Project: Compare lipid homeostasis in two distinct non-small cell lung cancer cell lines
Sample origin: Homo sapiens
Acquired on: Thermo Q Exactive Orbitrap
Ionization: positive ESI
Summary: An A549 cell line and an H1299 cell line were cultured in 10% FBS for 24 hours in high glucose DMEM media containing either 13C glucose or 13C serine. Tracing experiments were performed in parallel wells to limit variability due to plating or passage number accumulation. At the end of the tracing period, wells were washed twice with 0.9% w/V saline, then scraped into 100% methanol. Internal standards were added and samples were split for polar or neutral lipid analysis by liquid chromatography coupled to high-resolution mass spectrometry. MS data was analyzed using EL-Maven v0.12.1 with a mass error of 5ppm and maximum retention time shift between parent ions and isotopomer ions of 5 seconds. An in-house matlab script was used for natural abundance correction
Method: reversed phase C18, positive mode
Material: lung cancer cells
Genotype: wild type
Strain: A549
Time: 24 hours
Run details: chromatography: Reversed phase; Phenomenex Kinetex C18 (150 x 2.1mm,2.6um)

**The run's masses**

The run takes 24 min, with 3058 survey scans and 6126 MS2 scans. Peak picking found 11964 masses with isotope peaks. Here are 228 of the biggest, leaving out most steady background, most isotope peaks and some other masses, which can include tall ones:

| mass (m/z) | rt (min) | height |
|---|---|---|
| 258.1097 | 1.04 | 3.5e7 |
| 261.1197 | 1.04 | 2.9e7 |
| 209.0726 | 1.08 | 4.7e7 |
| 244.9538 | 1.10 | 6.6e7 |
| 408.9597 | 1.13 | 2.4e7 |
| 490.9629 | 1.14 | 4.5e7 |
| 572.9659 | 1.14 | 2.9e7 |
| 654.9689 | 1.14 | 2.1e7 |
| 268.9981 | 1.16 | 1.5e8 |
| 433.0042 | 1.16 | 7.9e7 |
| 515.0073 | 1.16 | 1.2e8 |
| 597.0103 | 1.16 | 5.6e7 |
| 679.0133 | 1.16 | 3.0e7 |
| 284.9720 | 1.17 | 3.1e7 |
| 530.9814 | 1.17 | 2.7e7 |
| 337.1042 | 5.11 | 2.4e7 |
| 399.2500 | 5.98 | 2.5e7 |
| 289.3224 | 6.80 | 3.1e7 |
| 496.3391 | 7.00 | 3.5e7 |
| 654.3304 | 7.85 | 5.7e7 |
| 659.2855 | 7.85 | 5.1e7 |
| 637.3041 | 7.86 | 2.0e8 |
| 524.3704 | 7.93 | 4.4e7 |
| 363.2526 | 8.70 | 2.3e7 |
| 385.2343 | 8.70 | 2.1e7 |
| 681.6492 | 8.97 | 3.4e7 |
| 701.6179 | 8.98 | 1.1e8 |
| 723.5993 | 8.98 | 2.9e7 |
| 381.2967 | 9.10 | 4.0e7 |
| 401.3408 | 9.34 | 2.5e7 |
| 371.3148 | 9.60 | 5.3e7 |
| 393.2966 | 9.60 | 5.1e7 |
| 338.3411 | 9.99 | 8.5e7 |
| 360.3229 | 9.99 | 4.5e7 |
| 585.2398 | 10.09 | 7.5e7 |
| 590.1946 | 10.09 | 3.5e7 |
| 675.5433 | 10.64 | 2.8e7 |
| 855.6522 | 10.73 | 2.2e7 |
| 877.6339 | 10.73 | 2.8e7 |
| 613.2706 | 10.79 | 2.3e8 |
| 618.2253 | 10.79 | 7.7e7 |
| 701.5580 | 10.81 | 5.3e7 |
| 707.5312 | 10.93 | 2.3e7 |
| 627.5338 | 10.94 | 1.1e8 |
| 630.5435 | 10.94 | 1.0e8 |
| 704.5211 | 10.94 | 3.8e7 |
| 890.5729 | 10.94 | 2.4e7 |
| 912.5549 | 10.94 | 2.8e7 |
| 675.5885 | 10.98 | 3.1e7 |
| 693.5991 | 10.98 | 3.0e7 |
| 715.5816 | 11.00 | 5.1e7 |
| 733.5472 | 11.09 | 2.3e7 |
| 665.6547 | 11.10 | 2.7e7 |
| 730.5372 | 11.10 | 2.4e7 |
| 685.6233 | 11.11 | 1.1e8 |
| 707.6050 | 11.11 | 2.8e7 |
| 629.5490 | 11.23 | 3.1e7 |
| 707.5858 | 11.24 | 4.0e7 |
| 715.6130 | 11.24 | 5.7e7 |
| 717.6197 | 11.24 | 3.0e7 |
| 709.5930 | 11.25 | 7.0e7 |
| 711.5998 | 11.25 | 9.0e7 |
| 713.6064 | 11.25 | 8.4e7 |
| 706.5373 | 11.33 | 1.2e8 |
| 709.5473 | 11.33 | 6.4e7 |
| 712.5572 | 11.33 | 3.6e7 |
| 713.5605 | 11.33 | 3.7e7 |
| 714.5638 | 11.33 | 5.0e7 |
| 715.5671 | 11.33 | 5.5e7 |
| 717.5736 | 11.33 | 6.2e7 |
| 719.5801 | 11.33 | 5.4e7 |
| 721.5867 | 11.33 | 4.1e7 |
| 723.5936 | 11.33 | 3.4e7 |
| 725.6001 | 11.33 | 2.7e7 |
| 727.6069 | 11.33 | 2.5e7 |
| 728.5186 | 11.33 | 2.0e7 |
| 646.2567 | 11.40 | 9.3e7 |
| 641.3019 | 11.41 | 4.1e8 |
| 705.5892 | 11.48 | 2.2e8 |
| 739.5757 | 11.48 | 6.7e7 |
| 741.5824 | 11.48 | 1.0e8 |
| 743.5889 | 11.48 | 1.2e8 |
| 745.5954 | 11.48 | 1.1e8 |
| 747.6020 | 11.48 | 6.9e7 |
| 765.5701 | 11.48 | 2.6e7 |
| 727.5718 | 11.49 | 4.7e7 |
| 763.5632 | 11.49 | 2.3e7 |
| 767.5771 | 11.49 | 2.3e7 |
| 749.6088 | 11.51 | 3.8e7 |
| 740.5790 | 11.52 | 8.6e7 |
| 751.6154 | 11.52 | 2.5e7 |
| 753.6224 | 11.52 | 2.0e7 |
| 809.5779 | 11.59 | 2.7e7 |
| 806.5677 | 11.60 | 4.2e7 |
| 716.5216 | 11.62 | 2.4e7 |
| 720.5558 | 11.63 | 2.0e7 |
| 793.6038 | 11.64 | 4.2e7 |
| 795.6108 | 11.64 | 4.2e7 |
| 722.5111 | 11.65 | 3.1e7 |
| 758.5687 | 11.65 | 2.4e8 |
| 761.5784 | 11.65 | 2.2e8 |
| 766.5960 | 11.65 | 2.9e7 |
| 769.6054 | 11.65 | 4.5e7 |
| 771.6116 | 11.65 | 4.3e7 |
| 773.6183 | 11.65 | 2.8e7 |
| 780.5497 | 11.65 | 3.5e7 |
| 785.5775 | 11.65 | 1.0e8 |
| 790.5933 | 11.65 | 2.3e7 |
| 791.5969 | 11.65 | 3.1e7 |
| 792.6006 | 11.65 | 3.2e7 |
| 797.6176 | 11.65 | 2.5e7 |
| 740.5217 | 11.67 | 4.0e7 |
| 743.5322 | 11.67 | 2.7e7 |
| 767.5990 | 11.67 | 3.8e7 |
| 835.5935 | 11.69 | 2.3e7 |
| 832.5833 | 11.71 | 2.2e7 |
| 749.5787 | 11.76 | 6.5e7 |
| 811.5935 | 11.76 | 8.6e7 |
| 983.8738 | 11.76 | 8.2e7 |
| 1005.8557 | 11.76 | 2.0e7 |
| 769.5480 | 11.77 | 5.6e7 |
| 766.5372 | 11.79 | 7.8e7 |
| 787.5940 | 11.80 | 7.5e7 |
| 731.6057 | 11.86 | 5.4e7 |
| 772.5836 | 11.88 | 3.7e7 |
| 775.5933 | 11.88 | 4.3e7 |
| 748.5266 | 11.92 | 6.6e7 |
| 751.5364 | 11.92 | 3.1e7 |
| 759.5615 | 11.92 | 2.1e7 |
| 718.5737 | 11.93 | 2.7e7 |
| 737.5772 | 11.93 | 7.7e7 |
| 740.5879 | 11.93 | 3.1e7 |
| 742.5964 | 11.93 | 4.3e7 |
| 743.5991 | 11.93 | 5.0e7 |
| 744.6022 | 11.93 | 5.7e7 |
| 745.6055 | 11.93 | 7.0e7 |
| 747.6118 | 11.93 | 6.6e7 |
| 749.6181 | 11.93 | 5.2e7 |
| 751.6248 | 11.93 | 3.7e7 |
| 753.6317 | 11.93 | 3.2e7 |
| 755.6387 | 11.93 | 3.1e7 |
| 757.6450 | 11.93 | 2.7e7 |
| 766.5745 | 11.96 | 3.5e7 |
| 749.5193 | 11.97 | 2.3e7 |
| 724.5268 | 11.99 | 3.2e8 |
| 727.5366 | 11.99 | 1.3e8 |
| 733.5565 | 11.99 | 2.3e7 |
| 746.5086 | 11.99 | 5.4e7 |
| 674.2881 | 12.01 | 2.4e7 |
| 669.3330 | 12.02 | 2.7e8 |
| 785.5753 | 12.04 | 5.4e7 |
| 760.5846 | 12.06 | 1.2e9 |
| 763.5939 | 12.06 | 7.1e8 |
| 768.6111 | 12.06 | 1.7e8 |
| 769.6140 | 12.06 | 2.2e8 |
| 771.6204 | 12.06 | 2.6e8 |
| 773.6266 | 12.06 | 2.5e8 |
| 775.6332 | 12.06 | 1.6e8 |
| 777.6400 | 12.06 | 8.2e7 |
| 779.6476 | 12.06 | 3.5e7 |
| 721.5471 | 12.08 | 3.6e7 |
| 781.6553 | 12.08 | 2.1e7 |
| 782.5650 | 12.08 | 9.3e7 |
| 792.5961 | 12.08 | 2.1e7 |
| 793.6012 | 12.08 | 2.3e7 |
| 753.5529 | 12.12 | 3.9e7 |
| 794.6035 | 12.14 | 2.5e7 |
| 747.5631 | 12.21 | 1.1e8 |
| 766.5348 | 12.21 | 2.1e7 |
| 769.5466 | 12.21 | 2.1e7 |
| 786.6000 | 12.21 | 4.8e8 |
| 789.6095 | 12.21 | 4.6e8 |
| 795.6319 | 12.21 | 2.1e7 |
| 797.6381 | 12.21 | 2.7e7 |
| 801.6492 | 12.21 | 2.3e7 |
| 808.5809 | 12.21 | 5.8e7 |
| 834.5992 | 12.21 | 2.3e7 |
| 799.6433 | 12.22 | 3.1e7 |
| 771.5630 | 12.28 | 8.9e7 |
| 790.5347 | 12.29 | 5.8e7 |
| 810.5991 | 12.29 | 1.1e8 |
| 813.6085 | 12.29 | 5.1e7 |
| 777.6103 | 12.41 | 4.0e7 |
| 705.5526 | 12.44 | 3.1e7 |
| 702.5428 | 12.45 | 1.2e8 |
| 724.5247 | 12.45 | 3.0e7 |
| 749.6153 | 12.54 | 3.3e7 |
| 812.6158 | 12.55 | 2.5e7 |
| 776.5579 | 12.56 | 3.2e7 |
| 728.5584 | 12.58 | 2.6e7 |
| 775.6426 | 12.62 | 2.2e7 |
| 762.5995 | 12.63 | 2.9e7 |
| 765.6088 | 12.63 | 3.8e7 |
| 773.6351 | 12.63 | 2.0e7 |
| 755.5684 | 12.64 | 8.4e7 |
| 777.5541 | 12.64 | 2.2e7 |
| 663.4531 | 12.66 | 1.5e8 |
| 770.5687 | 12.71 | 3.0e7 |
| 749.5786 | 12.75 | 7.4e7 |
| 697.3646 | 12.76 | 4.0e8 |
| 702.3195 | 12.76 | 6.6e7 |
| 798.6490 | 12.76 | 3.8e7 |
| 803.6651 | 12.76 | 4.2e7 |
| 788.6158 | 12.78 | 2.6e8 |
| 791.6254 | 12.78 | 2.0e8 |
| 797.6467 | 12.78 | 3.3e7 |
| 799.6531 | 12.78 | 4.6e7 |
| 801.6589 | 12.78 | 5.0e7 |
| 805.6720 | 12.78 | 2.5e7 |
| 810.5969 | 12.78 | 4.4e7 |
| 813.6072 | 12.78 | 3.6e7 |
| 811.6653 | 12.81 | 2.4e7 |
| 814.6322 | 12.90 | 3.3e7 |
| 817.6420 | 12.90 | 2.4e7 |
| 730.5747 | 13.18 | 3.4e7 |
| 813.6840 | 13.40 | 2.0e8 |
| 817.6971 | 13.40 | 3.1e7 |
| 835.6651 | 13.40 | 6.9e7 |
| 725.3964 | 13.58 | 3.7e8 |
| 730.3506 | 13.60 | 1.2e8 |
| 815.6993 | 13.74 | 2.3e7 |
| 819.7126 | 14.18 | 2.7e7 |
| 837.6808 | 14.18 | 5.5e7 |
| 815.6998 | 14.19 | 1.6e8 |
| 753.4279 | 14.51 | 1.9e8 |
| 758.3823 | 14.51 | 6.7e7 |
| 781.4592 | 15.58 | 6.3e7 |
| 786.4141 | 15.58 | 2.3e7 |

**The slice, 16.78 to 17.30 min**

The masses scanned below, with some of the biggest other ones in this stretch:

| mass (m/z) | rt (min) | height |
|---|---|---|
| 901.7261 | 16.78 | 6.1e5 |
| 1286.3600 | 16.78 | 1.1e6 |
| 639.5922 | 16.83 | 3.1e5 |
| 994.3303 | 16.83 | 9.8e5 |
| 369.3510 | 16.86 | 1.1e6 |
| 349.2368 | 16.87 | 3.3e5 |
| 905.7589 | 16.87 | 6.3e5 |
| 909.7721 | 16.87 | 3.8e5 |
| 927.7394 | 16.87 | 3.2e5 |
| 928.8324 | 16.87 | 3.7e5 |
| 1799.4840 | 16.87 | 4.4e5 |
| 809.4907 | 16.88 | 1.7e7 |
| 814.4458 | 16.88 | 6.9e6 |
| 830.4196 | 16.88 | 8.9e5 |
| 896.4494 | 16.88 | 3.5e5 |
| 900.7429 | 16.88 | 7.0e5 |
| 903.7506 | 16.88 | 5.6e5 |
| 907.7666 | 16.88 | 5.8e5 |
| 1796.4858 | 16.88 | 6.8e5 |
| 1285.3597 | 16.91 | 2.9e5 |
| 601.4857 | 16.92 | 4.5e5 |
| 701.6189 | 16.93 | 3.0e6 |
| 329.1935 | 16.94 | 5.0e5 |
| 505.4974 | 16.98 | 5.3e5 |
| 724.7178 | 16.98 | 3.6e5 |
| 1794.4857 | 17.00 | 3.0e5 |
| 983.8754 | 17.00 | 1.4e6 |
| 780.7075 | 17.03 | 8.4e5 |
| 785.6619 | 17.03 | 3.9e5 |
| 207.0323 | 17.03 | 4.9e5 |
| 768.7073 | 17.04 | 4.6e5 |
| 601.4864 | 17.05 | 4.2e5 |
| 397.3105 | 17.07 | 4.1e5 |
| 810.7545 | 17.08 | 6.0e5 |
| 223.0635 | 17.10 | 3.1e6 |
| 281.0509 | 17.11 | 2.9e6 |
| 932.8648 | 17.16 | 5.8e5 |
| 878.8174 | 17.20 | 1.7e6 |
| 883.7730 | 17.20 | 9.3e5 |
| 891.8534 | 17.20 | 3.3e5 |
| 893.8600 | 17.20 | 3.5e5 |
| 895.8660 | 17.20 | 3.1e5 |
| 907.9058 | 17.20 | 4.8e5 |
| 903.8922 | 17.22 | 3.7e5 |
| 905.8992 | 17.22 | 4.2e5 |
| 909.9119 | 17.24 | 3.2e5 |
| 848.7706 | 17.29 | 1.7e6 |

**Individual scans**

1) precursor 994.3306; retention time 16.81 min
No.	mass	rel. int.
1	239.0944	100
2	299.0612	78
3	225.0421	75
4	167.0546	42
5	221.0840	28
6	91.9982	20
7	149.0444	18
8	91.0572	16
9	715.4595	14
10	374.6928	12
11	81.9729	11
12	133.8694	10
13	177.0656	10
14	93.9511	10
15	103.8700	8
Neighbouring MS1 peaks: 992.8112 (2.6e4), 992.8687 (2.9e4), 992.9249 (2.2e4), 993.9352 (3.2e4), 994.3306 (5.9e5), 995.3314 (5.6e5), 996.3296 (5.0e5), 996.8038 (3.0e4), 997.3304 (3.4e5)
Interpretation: Reads as siloxane background ion.

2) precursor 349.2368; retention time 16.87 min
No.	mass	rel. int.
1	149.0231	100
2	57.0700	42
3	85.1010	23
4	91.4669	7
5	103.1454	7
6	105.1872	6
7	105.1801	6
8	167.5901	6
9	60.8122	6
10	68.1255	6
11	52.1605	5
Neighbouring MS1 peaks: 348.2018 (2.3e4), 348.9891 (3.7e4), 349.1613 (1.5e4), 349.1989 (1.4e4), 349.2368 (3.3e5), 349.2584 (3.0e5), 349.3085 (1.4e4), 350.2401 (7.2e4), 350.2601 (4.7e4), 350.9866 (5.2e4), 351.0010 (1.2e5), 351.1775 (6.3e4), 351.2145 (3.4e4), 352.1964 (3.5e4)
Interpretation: Tentatively 2-O-(8-methylnonyl) 1-O-propyl benzene-1,2-dicarboxylate, CCCOC(=O)c1ccccc1C(=O)OCCCCCCCC(C)C or a related isomer (C21H32O4, [M+H]+). Class: Benzene and substituted derivatives. The spectrum may be mixed.
Assigned peaks: m/z 57.0700 C4H9+ | m/z 85.1010 C6H13+ | m/z 149.0231 C8H5O3+

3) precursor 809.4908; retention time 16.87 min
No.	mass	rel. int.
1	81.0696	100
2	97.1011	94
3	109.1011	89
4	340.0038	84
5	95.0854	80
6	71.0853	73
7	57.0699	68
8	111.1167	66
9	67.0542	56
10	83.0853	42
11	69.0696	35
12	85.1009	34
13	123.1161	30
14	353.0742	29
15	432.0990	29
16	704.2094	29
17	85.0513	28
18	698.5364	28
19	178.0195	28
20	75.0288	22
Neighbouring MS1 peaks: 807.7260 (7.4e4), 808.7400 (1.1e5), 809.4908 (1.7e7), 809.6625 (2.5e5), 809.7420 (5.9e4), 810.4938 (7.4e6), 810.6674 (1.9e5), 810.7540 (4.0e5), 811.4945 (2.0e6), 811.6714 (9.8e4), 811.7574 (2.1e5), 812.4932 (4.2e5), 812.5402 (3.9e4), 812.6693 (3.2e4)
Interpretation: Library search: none. No formula scored well. Fragments with one fitting formula: 123.1161 C9H15+, 111.1167 C8H15+, 109.1011 C8H13+, 97.1011 C7H13+, 95.0854 C7H11+, 85.1009 C6H13+, 83.0853 C6H11+, 81.0696 C6H9+, 71.0853 C5H11+, 69.0696 C5H9+, 67.0542 C5H7+, 57.0699 C4H9+.

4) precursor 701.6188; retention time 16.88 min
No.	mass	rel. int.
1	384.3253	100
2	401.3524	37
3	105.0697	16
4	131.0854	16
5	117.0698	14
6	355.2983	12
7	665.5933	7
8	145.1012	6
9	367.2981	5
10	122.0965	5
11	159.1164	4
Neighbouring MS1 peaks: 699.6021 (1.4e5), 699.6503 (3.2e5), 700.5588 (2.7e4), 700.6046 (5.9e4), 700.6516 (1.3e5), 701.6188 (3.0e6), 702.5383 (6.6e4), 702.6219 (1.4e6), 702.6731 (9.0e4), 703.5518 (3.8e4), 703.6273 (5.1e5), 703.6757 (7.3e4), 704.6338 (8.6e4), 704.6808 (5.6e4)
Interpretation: Tentative composition C44H81N2O4+. Class: Fatty Acyls.
Possible structures for C44H80N2O4 [M+H]+ (probability): CCCCCCC(O)CCCCCCCCCCC(=O)NCc1cccc(CNC(=O)CCCCCCCCCCC(O)CCCCCC)c1: 47% | something else: 53%
Assigned peaks: m/z 105.0697 C8H9+ | m/z 117.0698 C9H9+ | m/z 122.0965 C8H12N+ | m/z 131.0854 C10H11+ | m/z 145.1012 C11H13+ | m/z 355.2983 C25H39O+ | m/z 367.2981 C26H39O+ | m/z 384.3253 C26H42NO+ | m/z 401.3524 C26H45N2O+

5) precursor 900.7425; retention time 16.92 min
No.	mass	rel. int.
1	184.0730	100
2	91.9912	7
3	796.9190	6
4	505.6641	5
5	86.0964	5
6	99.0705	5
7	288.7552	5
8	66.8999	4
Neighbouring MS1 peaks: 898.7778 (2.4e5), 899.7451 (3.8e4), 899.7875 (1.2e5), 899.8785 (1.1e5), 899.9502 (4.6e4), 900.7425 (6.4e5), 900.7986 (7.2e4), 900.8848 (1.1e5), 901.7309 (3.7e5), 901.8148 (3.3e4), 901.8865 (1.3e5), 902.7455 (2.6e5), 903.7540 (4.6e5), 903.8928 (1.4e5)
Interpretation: Lipid: PC 44:1 (C52H102NO8P, [M+H]+). Sum composition; the individual chains are not resolved.
Assigned peaks: m/z 86.0964 C5H12N+ | m/z 184.0730 C5H15NO4P+

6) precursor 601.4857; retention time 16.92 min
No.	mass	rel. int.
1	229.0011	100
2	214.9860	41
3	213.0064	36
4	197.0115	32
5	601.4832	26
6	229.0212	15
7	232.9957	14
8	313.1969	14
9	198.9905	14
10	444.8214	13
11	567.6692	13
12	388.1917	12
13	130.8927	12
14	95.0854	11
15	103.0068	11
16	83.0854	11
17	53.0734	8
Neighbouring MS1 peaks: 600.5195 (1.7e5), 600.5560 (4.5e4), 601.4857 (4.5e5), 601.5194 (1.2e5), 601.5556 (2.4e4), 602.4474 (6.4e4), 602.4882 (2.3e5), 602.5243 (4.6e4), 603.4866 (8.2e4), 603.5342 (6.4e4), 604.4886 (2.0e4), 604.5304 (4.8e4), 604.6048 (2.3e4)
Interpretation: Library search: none. No formula scored well. Fragments with one fitting formula: 95.0854 C7H11+, 83.0854 C6H11+.

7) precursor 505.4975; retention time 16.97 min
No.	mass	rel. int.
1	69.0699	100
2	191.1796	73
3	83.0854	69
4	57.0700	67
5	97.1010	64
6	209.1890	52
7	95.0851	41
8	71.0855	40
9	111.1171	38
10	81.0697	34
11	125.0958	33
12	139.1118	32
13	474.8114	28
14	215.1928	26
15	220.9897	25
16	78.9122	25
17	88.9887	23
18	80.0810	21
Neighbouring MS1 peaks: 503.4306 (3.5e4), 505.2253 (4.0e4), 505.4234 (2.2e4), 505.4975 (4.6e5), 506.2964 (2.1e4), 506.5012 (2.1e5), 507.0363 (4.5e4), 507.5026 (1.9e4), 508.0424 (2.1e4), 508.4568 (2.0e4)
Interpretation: Tentative composition C34H65O2+.
Assigned peaks: m/z 57.0700 C4H9+ | m/z 69.0699 C5H9+ | m/z 71.0855 C5H11+ | m/z 81.0697 C6H9+ | m/z 83.0854 C6H11+ | m/z 95.0851 C7H11+ | m/z 97.1010 C7H13+ | m/z 111.1171 C8H15+ | m/z 125.0958 C8H13O+ | m/z 139.1118 C9H15O+ | m/z 191.1796 C14H23+ | m/z 209.1890 C14H25O+

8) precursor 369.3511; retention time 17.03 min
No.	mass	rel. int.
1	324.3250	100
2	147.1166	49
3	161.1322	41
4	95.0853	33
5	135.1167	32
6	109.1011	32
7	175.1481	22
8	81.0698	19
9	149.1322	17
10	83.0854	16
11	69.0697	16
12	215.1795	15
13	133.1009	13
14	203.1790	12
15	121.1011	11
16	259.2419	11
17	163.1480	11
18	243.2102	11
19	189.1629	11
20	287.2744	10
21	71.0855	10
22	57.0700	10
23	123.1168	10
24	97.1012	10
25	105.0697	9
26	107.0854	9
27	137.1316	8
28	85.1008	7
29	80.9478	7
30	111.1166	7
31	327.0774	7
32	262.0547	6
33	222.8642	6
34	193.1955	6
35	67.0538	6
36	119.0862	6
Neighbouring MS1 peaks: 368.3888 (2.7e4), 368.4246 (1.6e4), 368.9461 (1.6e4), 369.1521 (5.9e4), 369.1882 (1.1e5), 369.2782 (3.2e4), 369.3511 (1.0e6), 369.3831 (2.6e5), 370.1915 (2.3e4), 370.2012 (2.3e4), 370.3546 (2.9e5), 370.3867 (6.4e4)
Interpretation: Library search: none. No formula scored well. Fragments with one fitting formula: 163.1480 C12H19+, 161.1322 C12H17+, 149.1322 C11H17+, 147.1166 C11H15+, 137.1316 C10H17+, 135.1167 C10H15+, 133.1009 C10H13+, 123.1168 C9H15+, 121.1011 C9H13+, 111.1166 C8H15+, 109.1011 C8H13+, 107.0854 C8H11+, 105.0697 C8H9+, 97.1012 C7H13+, 95.0853 C7H11+, 85.1008 C6H13+, 83.0854 C6H11+, 81.0698 C6H9+, 71.0855 C5H11+, 69.0697 C5H9+, 67.0538 C5H7+, 57.0700 C4H9+.

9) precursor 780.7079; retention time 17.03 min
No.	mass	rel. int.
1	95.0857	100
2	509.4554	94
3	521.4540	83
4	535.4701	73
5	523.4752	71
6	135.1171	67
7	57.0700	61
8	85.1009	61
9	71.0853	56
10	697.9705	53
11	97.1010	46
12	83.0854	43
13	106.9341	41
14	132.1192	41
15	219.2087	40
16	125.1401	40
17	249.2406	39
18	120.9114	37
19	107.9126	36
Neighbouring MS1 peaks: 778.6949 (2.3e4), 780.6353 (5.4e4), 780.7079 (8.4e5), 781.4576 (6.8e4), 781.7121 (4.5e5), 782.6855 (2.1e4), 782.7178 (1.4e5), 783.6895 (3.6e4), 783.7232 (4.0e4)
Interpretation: [M+NH4]+ of TG 45:1, C48H90O6 (rule-based lipid annotation).
Assigned peaks: m/z 57.0700 C4H9+ | m/z 71.0853 C5H11+ | m/z 83.0854 C6H11+ | m/z 85.1009 C6H13+ | m/z 95.0857 C7H11+ | m/z 97.1010 C7H13+ | m/z 135.1171 C10H15+ | m/z 509.4554 C32H61O4+ | m/z 521.4540 C33H61O4+ | m/z 535.4701 C34H63O4+

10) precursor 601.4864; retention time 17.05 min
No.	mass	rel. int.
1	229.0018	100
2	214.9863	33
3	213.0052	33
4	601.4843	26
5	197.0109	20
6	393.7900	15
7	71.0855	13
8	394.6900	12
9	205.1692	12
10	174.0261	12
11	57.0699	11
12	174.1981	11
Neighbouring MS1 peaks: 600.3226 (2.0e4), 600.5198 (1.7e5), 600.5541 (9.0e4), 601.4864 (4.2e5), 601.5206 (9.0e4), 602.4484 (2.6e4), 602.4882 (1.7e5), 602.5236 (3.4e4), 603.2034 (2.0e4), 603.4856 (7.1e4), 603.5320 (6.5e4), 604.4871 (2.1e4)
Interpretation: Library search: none. No formula scored well. Fragments with one fitting formula: 71.0855 C5H11+, 57.0699 C4H9+.

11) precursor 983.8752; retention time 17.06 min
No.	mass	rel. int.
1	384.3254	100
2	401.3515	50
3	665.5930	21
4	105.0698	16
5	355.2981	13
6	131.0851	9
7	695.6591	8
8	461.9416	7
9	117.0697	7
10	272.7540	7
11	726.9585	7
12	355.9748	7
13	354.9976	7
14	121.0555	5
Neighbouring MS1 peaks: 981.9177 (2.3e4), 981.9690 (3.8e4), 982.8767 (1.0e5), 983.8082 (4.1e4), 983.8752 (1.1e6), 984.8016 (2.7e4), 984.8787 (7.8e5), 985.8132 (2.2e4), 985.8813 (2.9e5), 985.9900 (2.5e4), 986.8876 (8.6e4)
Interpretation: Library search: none. No formula scored well. Fragments with one fitting formula: 131.0851 C10H11+, 117.0697 C9H9+, 105.0698 C8H9+.

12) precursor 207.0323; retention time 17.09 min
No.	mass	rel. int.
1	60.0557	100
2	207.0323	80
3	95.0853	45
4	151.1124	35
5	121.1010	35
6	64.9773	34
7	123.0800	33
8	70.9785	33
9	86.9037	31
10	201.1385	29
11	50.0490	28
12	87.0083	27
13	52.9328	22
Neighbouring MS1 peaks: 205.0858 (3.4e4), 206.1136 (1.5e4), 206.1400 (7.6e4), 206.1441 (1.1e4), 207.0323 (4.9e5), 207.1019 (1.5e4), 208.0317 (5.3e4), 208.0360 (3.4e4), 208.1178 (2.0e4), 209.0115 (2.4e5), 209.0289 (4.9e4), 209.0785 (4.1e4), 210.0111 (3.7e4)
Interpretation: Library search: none. No formula scored well.

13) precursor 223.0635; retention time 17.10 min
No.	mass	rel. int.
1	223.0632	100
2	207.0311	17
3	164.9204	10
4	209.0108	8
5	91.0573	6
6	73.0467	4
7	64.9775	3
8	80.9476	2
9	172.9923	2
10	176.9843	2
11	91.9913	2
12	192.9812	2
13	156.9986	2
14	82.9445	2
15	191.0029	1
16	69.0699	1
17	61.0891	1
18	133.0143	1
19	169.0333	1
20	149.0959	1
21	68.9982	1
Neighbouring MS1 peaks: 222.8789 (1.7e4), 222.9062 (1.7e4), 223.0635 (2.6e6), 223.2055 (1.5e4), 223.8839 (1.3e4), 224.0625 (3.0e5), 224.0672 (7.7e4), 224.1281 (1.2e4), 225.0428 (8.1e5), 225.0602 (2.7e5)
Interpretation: Reads as siloxane background ion.

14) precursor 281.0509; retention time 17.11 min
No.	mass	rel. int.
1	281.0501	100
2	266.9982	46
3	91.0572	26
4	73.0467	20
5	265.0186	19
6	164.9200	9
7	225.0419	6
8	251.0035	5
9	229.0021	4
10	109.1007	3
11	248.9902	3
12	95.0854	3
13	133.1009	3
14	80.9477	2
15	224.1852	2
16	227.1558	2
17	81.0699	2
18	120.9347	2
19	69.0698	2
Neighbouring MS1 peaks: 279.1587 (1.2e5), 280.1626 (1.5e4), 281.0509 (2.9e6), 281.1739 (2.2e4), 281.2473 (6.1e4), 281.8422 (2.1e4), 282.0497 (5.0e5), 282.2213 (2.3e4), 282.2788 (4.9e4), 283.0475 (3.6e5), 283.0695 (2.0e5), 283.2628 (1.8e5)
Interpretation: Reads as siloxane background ion.

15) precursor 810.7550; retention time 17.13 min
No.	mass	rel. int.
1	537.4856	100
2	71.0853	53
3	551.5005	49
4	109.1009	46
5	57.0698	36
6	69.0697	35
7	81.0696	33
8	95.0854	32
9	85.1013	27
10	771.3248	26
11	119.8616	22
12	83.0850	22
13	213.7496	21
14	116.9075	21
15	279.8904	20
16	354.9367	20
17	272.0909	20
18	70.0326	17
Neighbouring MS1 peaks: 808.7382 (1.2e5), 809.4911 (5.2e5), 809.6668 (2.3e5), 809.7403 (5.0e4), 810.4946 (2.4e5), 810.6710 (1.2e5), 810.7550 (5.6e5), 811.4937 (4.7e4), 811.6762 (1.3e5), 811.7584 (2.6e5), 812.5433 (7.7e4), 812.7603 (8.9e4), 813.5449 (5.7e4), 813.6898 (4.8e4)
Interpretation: Lipid: TG 47:0 (C50H96O6, [M+NH4]+). Only the total of carbons and double bonds is known.
Assigned peaks: m/z 57.0698 C4H9+ | m/z 69.0697 C5H9+ | m/z 71.0853 C5H11+ | m/z 81.0696 C6H9+ | m/z 83.0850 C6H11+ | m/z 85.1013 C6H13+ | m/z 95.0854 C7H11+ | m/z 109.1009 C8H13+ | m/z 537.4856 C34H65O4+ | m/z 551.5005 C35H67O4+

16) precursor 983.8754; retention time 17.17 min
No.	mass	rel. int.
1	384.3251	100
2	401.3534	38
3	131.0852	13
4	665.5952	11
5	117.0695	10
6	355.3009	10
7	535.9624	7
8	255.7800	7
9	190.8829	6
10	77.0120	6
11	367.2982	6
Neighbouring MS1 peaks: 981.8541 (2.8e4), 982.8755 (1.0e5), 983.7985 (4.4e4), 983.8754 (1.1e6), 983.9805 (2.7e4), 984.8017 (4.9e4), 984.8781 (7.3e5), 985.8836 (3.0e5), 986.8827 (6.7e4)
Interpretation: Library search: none. No formula scored well. Fragments with one fitting formula: 131.0852 C10H11+, 117.0695 C9H9+.

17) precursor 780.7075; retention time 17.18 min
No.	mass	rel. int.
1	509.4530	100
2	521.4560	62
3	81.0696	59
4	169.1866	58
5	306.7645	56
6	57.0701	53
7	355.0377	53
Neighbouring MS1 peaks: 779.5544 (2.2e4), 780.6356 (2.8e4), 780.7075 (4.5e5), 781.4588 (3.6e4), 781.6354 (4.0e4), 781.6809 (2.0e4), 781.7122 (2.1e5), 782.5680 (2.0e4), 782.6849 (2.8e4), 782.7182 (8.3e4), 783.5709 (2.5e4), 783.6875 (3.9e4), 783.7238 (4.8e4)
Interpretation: Composition C48H94NO6+; not identified further.

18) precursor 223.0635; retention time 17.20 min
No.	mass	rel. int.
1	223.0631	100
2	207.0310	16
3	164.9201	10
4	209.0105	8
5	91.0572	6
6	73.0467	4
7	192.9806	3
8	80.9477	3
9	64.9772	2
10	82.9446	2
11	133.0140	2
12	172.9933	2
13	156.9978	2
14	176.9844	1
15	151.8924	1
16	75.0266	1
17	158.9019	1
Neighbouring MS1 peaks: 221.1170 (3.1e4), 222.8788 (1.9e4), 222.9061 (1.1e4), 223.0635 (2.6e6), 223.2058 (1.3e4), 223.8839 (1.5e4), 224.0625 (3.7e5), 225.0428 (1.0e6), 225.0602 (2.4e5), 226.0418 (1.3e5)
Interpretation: Reads as siloxane background ion.

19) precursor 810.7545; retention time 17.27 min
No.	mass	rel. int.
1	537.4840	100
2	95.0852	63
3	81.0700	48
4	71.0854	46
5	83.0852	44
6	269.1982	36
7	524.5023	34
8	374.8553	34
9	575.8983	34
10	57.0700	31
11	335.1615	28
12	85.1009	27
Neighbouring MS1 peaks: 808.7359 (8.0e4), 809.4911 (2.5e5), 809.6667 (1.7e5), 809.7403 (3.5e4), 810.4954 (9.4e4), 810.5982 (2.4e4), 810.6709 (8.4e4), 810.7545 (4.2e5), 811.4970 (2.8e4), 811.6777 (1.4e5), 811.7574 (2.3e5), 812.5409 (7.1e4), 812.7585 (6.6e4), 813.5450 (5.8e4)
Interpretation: Composition C50H100NO6+; not identified further. Class: Glycerolipids.
Assigned peaks: m/z 57.0700 C4H9+ | m/z 71.0854 C5H11+ | m/z 81.0700 C6H9+ | m/z 83.0852 C6H11+ | m/z 85.1009 C6H13+ | m/z 95.0852 C7H11+ | m/z 524.5023 C33H66NO3+

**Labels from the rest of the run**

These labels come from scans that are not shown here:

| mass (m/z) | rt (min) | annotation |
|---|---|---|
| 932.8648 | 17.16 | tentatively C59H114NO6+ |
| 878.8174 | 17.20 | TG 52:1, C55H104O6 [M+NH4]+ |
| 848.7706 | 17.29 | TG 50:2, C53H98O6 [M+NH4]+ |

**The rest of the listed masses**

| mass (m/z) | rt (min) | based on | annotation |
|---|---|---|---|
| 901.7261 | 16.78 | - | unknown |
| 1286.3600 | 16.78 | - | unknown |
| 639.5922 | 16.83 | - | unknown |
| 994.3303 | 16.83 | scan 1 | probably a siloxane background ion |
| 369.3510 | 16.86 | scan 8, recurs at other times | unknown (perhaps background, or a peak's tail) |
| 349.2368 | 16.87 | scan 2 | tentatively 2-O-(8-methylnonyl) 1-O-propyl benzene-1,2-dicarboxylate or an isomer, C21H32O4 [M+H]+ (the spectrum may be mixed), usually a lab contaminant |
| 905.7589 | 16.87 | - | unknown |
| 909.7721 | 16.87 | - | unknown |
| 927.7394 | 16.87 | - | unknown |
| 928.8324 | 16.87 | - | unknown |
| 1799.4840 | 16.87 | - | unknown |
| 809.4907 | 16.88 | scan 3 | unknown |
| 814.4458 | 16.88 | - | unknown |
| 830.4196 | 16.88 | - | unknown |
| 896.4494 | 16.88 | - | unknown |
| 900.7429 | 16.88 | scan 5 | PC 44:1, C52H102NO8P [M+H]+ |
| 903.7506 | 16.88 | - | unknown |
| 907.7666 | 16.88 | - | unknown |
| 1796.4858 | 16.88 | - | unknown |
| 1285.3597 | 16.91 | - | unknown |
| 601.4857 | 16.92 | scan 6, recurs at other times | unknown (perhaps background, or a peak's tail) |
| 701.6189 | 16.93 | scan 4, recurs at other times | tentatively C44H81N2O4+ (perhaps background, or a peak's tail) |
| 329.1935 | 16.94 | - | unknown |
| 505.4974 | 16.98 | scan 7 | tentatively C34H65O2+ |
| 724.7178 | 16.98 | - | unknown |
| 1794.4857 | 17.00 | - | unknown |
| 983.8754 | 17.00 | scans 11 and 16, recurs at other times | unknown (perhaps background, or a peak's tail) |
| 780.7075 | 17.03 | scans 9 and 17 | TG 45:1, C48H90O6 [M+NH4]+ |
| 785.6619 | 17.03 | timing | probably [M+Na]+ of the molecule that gives 780.7075 (TG 45:1) |
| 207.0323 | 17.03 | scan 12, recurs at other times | unknown (perhaps background, or a peak's tail) |
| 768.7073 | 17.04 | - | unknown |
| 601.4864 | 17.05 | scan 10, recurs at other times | unknown (perhaps background, or a peak's tail) |
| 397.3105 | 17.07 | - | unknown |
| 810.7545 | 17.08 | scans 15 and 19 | TG 47:0, C50H96O6 [M+NH4]+ |
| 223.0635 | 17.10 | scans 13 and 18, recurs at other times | probably a siloxane background ion (perhaps background, or a peak's tail) |
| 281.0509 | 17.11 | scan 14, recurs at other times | probably a siloxane background ion (perhaps background, or a peak's tail) |
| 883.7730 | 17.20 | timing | probably [M+Na]+ of the molecule that gives 878.8174 (TG 52:1) |
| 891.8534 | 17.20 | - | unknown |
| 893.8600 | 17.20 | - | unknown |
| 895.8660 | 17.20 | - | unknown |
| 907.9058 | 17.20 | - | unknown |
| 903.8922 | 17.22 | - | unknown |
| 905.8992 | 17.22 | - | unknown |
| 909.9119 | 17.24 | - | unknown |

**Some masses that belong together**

- At 17.03 min, 2 masses probably come from one molecule, TG 45:1 (C48H90O6): 780.7075 [M+NH4]+ and 785.6619 [M+Na]+.
- At 17.20 min, 2 masses probably come from one molecule, TG 52:1 (C55H104O6): 878.8174 [M+NH4]+ and 883.7730 [M+Na]+.